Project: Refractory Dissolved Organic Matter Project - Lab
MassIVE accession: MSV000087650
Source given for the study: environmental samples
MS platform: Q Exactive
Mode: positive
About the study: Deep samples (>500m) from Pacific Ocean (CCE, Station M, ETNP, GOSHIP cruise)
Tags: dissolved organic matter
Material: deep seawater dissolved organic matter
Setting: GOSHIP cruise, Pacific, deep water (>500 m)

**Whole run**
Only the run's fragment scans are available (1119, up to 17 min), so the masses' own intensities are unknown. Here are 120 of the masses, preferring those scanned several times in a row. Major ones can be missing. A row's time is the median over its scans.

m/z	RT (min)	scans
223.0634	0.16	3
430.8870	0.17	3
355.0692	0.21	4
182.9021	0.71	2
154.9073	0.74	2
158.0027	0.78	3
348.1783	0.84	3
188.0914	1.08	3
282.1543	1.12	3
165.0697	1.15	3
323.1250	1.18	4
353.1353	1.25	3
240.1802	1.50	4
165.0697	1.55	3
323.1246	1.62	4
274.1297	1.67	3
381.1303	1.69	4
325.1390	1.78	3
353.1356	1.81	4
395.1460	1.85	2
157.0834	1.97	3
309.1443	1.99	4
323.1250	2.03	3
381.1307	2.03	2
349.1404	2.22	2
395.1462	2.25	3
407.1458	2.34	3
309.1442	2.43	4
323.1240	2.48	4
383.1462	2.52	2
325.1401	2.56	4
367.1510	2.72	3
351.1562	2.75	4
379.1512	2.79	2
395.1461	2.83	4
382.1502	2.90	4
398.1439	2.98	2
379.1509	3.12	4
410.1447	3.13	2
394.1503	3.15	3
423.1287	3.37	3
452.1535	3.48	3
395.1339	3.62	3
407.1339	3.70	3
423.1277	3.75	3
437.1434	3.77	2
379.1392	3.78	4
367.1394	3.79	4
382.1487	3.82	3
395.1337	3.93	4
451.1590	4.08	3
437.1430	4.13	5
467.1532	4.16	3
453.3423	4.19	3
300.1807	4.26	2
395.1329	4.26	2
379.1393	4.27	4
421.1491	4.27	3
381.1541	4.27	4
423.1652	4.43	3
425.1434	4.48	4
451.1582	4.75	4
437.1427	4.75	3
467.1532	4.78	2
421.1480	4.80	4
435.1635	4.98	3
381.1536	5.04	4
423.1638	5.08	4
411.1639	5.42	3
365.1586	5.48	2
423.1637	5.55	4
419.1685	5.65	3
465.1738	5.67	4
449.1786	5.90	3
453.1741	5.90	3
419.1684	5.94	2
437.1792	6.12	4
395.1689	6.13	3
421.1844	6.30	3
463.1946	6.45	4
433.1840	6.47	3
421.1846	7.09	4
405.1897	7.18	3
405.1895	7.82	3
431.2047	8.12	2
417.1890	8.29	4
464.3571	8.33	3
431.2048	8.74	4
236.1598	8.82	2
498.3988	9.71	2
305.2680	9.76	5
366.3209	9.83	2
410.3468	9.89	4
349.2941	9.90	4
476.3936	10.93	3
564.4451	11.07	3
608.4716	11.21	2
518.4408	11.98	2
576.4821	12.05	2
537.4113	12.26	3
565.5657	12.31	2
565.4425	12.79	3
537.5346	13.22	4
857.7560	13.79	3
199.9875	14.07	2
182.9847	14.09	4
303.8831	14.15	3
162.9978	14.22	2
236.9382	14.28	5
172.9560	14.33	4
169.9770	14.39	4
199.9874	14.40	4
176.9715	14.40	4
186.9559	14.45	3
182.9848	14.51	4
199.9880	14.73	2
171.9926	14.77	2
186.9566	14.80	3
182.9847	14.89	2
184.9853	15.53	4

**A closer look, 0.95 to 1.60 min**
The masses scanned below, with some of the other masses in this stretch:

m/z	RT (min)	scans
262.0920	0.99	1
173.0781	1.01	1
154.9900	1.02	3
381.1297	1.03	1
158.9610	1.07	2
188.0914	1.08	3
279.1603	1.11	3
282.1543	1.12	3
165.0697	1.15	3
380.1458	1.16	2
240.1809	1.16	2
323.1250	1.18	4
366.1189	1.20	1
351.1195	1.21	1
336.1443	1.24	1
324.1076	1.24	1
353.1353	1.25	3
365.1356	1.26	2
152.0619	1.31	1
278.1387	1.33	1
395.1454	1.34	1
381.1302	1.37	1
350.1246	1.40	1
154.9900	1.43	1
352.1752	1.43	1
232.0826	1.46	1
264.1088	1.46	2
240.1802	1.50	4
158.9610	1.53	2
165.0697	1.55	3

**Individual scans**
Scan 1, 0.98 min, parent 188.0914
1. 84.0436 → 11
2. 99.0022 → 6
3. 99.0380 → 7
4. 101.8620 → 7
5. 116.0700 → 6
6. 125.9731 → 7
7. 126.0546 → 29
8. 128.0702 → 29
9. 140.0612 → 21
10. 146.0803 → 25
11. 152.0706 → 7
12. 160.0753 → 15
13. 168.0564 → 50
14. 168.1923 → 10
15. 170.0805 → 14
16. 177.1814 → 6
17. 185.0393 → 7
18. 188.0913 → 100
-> Likely formula C8H13NO4 ([M+H]+, ion C8H14NO4+).

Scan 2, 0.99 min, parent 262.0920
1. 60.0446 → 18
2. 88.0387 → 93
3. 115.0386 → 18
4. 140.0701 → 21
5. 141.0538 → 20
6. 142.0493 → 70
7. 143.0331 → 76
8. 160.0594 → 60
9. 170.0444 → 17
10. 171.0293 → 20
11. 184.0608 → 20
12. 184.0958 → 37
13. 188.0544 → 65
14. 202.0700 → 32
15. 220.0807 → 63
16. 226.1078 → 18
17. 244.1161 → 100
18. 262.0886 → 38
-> Mass differences fit C2H2O to 220.0807, C2H4O2 to 202.0700, C3H9NO2 to 171.0293. Small ions: 142.0493 C6H8NO3+, 141.0538 C7H9O3+, 140.0701 C7H10NO2+, 115.0386 C5H7O3+, 88.0387 C3H6NO2+, 60.0446 C2H6NO+. No formula scored well. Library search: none.

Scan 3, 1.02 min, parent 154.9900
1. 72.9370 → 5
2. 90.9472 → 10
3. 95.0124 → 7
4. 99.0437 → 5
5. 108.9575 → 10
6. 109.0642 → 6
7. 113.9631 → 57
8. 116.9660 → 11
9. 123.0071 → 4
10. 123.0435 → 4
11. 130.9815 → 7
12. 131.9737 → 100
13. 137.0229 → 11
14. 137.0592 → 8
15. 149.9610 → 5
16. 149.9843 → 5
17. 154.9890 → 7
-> Reads as inorganic or metal-containing ion.

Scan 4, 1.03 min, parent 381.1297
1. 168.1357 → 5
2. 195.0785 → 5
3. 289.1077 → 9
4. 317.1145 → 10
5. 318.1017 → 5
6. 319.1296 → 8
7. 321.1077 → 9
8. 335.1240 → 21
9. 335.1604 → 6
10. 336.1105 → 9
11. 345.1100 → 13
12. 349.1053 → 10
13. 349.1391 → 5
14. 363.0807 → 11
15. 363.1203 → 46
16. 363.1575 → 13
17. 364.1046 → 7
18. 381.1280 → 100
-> Reads as metal adduct ion.

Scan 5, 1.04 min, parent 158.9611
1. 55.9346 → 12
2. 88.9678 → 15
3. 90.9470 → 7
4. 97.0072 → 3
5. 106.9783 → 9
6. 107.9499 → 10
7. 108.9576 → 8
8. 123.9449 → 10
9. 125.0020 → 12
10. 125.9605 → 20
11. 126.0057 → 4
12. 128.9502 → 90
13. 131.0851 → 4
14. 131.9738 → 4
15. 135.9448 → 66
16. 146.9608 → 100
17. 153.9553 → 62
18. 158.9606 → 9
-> Reads as inorganic or metal-containing ion.

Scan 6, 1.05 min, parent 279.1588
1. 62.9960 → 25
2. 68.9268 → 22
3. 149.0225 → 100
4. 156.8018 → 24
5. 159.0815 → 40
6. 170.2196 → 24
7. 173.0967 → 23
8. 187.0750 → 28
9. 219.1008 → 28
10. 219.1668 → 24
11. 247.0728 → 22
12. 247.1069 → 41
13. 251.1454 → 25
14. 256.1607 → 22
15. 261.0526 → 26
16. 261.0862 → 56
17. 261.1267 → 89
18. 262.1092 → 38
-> Ion formula probably C16H23O4+.

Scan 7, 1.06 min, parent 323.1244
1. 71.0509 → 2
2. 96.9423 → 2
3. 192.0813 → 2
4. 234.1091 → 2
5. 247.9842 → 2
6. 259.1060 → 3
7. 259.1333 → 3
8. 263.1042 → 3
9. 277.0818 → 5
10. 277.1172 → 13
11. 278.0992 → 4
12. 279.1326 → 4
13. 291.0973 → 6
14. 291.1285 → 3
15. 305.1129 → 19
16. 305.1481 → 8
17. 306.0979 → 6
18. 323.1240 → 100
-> Ion formula probably C15H19N2O6+.
Peak formulas, by exact mass:
  259.1060 C14H15N2O3+ loss of CH2O2 + H2O
  277.0818 C13H13N2O5+ loss of C2H6O
  277.1172 C14H17N2O4+ loss of CH2O2
  279.1326 C14H19N2O4+ loss of CO2
  291.0973 C14H15N2O5+ loss of CH4O
  305.1129 C15H17N2O5+ loss of H2O
  323.1240 precursor

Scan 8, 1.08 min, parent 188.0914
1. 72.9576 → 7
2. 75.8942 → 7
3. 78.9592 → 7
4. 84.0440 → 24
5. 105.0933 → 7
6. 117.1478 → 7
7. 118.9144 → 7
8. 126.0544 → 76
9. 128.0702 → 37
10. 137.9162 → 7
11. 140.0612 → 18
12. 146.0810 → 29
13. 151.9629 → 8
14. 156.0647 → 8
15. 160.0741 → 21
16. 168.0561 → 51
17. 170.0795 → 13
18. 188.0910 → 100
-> Likely formula C8H13NO4 ([M+H]+, ion C8H14NO4+). A better scan would help confirm this.
Peak formulas, by exact mass:
  84.0440 C4H6NO+
  126.0544 C6H8NO2+ loss of C2H6O2
  128.0702 C6H10NO2+ loss of C2H4O2
  146.0810 C6H12NO3+ loss of C2H2O
  156.0647 C7H10NO3+ loss of CH4O
  170.0795 C8H12NO3+ loss of H2O
  188.0910 precursor
Possible structures for C8H15NO5 [M+H-H2O]+ (probability):
  2-(Acetylamino)-2,6-Dideoxy-Alpha-Galactopyranose, CC(=O)NC1C(O)OC(C)C(O)C1O, p=14%
  1-Deoxy-N-acetylglucosamine, CC(=O)NC1COC(CO)C(O)C1O, p=3%
  something else, p=83%

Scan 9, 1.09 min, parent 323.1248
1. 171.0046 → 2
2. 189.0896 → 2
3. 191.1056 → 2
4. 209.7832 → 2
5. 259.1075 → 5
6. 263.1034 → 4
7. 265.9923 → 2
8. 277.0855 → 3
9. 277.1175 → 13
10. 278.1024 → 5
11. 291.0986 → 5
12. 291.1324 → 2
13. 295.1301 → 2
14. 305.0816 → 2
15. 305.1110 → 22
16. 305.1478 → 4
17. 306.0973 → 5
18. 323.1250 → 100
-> Mass differences fit NH3 to 306.0973, CH4O to 291.0986, CH3NO to 278.1024, CH2O2 + H2O to 259.1075. No formula scored well. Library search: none.

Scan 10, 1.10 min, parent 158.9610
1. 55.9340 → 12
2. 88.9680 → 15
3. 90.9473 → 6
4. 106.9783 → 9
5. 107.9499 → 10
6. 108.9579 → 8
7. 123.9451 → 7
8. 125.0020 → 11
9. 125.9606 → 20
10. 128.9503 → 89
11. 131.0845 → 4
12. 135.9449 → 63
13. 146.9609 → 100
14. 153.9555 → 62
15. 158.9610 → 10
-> Reads as inorganic or metal-containing ion.

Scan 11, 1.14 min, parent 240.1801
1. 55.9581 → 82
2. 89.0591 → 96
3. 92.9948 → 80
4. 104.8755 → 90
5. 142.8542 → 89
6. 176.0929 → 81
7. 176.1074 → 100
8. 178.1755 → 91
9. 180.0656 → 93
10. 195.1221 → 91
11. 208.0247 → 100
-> Composition C10H26NO5+; not identified further. A better scan would help confirm this.

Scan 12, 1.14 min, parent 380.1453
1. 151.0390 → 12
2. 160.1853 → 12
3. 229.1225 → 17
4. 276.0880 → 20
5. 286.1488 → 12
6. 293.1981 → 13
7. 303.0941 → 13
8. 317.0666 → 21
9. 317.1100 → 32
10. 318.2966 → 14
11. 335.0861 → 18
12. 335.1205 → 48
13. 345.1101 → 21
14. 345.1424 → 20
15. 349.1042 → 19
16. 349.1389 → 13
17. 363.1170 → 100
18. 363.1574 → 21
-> Mass differences fit NH3 to 363.1170, C2H7N to 335.0861. No formula scored well. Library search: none.

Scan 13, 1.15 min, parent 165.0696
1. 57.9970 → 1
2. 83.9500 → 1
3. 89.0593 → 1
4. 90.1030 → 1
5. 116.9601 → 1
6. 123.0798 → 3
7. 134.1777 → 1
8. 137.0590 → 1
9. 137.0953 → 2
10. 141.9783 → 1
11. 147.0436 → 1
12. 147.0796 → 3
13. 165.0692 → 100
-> Small ions: 89.0593 C4H9O2+. Often a marker: 89.0593 (polyethylene glycol unit); isomers are possible. No formula scored well. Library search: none.

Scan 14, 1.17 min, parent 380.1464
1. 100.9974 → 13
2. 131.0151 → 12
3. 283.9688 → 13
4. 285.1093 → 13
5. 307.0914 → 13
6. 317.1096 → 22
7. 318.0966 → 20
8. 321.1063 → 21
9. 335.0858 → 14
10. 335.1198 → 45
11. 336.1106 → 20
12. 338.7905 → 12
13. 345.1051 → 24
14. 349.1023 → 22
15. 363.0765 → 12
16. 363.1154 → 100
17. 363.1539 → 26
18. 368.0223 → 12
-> Mass differences fit CH5N to 349.1023. No formula scored well. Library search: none.

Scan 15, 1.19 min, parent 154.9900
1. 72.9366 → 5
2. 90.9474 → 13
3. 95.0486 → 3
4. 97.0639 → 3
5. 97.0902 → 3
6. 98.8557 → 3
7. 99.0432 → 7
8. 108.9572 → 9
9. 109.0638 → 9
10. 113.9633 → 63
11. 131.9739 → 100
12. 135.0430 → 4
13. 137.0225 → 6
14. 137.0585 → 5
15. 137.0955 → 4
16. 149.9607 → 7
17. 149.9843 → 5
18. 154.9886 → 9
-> Reads as inorganic or metal-containing ion.

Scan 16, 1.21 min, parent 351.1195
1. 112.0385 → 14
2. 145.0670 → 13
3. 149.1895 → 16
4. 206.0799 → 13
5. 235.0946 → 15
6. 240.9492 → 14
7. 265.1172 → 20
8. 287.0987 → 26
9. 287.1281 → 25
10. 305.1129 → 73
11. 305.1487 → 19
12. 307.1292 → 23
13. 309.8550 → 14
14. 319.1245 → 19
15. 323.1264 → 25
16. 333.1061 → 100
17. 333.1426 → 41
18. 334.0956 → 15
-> Mass differences fit CO2 to 307.1292, CH2O2 to 305.1129. Small ions: 112.0385 C5H6NO2+. No formula scored well. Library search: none.

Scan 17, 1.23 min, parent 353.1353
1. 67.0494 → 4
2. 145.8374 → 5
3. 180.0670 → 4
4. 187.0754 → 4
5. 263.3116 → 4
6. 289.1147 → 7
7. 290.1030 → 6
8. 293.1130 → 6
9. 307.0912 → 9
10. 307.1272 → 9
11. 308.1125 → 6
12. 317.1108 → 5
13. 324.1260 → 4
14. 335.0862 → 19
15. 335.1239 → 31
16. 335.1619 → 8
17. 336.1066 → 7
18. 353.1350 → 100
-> Mass differences fit H2O to 335.1239, CH3NO to 308.1125, C2H4O2 to 293.1130. No formula scored well. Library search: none.

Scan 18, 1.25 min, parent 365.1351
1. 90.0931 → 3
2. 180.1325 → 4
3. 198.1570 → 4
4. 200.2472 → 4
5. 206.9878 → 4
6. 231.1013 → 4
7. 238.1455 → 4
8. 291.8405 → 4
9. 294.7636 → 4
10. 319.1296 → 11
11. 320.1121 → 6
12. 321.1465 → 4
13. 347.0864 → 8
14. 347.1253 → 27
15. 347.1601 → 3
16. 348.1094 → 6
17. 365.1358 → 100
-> Ion formula probably C20H22NaO5+. This ion alone may not settle the call.

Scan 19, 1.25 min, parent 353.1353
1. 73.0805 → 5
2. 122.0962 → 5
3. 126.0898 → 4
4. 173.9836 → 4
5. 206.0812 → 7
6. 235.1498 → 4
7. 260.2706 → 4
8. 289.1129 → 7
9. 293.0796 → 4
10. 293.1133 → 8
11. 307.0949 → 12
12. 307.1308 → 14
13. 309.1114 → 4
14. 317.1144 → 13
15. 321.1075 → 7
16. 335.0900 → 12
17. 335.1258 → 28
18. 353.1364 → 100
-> Ion formula probably C19H22NaO5+.

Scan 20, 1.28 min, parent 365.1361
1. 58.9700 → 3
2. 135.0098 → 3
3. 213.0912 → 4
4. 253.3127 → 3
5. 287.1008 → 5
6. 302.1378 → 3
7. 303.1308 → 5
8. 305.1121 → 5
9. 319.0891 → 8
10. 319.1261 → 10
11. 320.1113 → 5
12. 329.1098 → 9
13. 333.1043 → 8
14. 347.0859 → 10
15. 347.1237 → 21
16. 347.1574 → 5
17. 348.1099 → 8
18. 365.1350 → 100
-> Reads as metal adduct ion.

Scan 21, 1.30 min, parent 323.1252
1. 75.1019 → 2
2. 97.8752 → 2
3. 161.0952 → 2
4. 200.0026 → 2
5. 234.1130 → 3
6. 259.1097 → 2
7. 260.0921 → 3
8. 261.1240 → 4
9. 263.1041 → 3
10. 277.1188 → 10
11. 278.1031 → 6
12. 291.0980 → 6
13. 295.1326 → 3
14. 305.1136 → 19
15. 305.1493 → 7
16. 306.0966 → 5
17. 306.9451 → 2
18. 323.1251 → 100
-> Mass differences fit H2O to 305.1136, CH4O to 291.0980, CH3NO to 278.1031, CH2O2 to 277.1188. No formula scored well. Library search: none.

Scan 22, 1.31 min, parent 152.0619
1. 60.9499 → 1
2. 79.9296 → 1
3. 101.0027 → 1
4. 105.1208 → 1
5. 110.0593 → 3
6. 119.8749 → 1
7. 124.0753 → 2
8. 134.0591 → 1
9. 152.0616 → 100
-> No formula scored well. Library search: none.

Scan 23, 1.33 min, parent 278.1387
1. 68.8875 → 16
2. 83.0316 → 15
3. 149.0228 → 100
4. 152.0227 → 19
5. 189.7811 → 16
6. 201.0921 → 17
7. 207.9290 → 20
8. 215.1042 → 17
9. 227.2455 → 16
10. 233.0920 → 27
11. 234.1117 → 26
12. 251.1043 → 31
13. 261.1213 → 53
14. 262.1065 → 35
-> Ion formula probably C15H20NO4+. A better scan would help confirm this. Some main peaks are unassigned, so the spectrum may be mixed.

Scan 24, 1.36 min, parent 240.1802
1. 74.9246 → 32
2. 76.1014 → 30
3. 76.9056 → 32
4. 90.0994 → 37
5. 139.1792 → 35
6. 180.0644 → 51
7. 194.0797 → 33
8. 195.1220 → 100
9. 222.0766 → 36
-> Composition C10H26NO5+; not identified further. A better scan would help confirm this.

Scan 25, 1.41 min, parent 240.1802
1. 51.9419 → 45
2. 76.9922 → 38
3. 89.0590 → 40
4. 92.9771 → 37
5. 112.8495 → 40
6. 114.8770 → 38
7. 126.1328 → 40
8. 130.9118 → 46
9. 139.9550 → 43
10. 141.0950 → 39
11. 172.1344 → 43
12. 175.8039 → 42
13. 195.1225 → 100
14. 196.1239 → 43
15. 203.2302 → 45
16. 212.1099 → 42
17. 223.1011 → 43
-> Composition C10H26NO5+; not identified further. A better scan would help confirm this.

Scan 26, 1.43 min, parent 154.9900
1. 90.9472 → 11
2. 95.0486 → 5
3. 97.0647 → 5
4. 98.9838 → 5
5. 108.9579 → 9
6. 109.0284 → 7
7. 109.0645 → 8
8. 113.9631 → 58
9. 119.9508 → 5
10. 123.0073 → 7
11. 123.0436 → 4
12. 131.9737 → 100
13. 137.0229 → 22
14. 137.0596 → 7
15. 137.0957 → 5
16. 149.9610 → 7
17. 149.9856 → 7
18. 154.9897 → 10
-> Reads as inorganic or metal-containing ion.

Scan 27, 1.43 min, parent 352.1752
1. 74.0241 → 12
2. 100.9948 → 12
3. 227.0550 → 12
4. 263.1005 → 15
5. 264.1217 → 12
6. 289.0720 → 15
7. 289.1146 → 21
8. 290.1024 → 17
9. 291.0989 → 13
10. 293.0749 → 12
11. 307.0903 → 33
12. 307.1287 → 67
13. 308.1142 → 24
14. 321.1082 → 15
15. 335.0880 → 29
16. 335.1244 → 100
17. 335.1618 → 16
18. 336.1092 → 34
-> Reads as metal adduct ion. A better scan would help confirm this.

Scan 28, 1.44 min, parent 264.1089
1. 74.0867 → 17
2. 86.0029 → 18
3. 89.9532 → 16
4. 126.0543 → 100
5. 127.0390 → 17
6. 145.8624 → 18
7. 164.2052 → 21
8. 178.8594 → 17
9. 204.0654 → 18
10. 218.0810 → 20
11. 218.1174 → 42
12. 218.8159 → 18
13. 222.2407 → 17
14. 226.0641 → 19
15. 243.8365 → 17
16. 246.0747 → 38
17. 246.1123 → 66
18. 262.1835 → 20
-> Small ions: 127.0390 C6H7O3+, 126.0543 C6H8NO2+. No formula scored well. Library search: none.

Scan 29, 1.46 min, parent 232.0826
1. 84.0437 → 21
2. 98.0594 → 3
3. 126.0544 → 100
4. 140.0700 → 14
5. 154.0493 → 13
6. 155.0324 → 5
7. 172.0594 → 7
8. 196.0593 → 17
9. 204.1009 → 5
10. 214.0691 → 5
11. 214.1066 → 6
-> Composition C9H14NO6+; not identified further.
Peak formulas, by exact mass:
  84.0437 C4H6NO+
  126.0544 C6H8NO2+
  140.0700 C7H10NO2+ loss of C2H4O4
  154.0493 C7H8NO3+ loss of C2H6O3
  155.0324 C7H7O4+ loss of C2H7NO2
  172.0594 C7H10NO4+ loss of C2H4O2
  196.0593 C9H10NO4+ loss of 2 H2O
  214.0691 C9H12NO5+ loss of H2O

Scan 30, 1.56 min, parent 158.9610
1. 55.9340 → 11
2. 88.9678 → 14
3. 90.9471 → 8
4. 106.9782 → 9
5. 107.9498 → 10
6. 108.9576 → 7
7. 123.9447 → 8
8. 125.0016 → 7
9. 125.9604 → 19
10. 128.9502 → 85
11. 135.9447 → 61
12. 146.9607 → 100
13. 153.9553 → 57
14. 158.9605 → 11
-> Reads as inorganic or metal-containing ion.

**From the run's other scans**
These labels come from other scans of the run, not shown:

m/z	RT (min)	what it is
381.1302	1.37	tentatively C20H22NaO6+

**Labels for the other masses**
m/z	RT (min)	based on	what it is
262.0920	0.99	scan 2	unknown
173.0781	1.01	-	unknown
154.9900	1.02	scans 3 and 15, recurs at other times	probably an inorganic or metal-containing ion (perhaps background, or a peak's tail)
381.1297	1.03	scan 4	probably a metal adduct ion
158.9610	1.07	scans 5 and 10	probably an inorganic or metal-containing ion
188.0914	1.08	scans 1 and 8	probably C8H13NO4 [M+H]+
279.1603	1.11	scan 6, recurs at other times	tentatively C16H23O4+ (perhaps background, or a peak's tail)
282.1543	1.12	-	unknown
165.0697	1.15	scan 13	unknown
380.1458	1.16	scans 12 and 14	unknown
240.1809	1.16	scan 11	probably C10H26NO5+
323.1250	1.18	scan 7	tentatively C15H19N2O6+
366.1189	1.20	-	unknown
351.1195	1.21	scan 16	unknown
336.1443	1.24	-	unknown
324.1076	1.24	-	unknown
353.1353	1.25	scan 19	tentatively C19H22NaO5+
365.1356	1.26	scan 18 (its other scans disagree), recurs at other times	tentatively C20H22NaO5+ (perhaps background, or a peak's tail)
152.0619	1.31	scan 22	unknown
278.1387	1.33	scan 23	tentatively C15H20NO4+ (the spectrum may be mixed)
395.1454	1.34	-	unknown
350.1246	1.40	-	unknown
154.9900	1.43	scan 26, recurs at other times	probably an inorganic or metal-containing ion (perhaps background, or a peak's tail)
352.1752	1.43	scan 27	probably a metal adduct ion
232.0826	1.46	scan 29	C9H14NO6+
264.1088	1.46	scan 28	unknown
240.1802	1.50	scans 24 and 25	probably C10H26NO5+
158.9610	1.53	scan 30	probably an inorganic or metal-containing ion
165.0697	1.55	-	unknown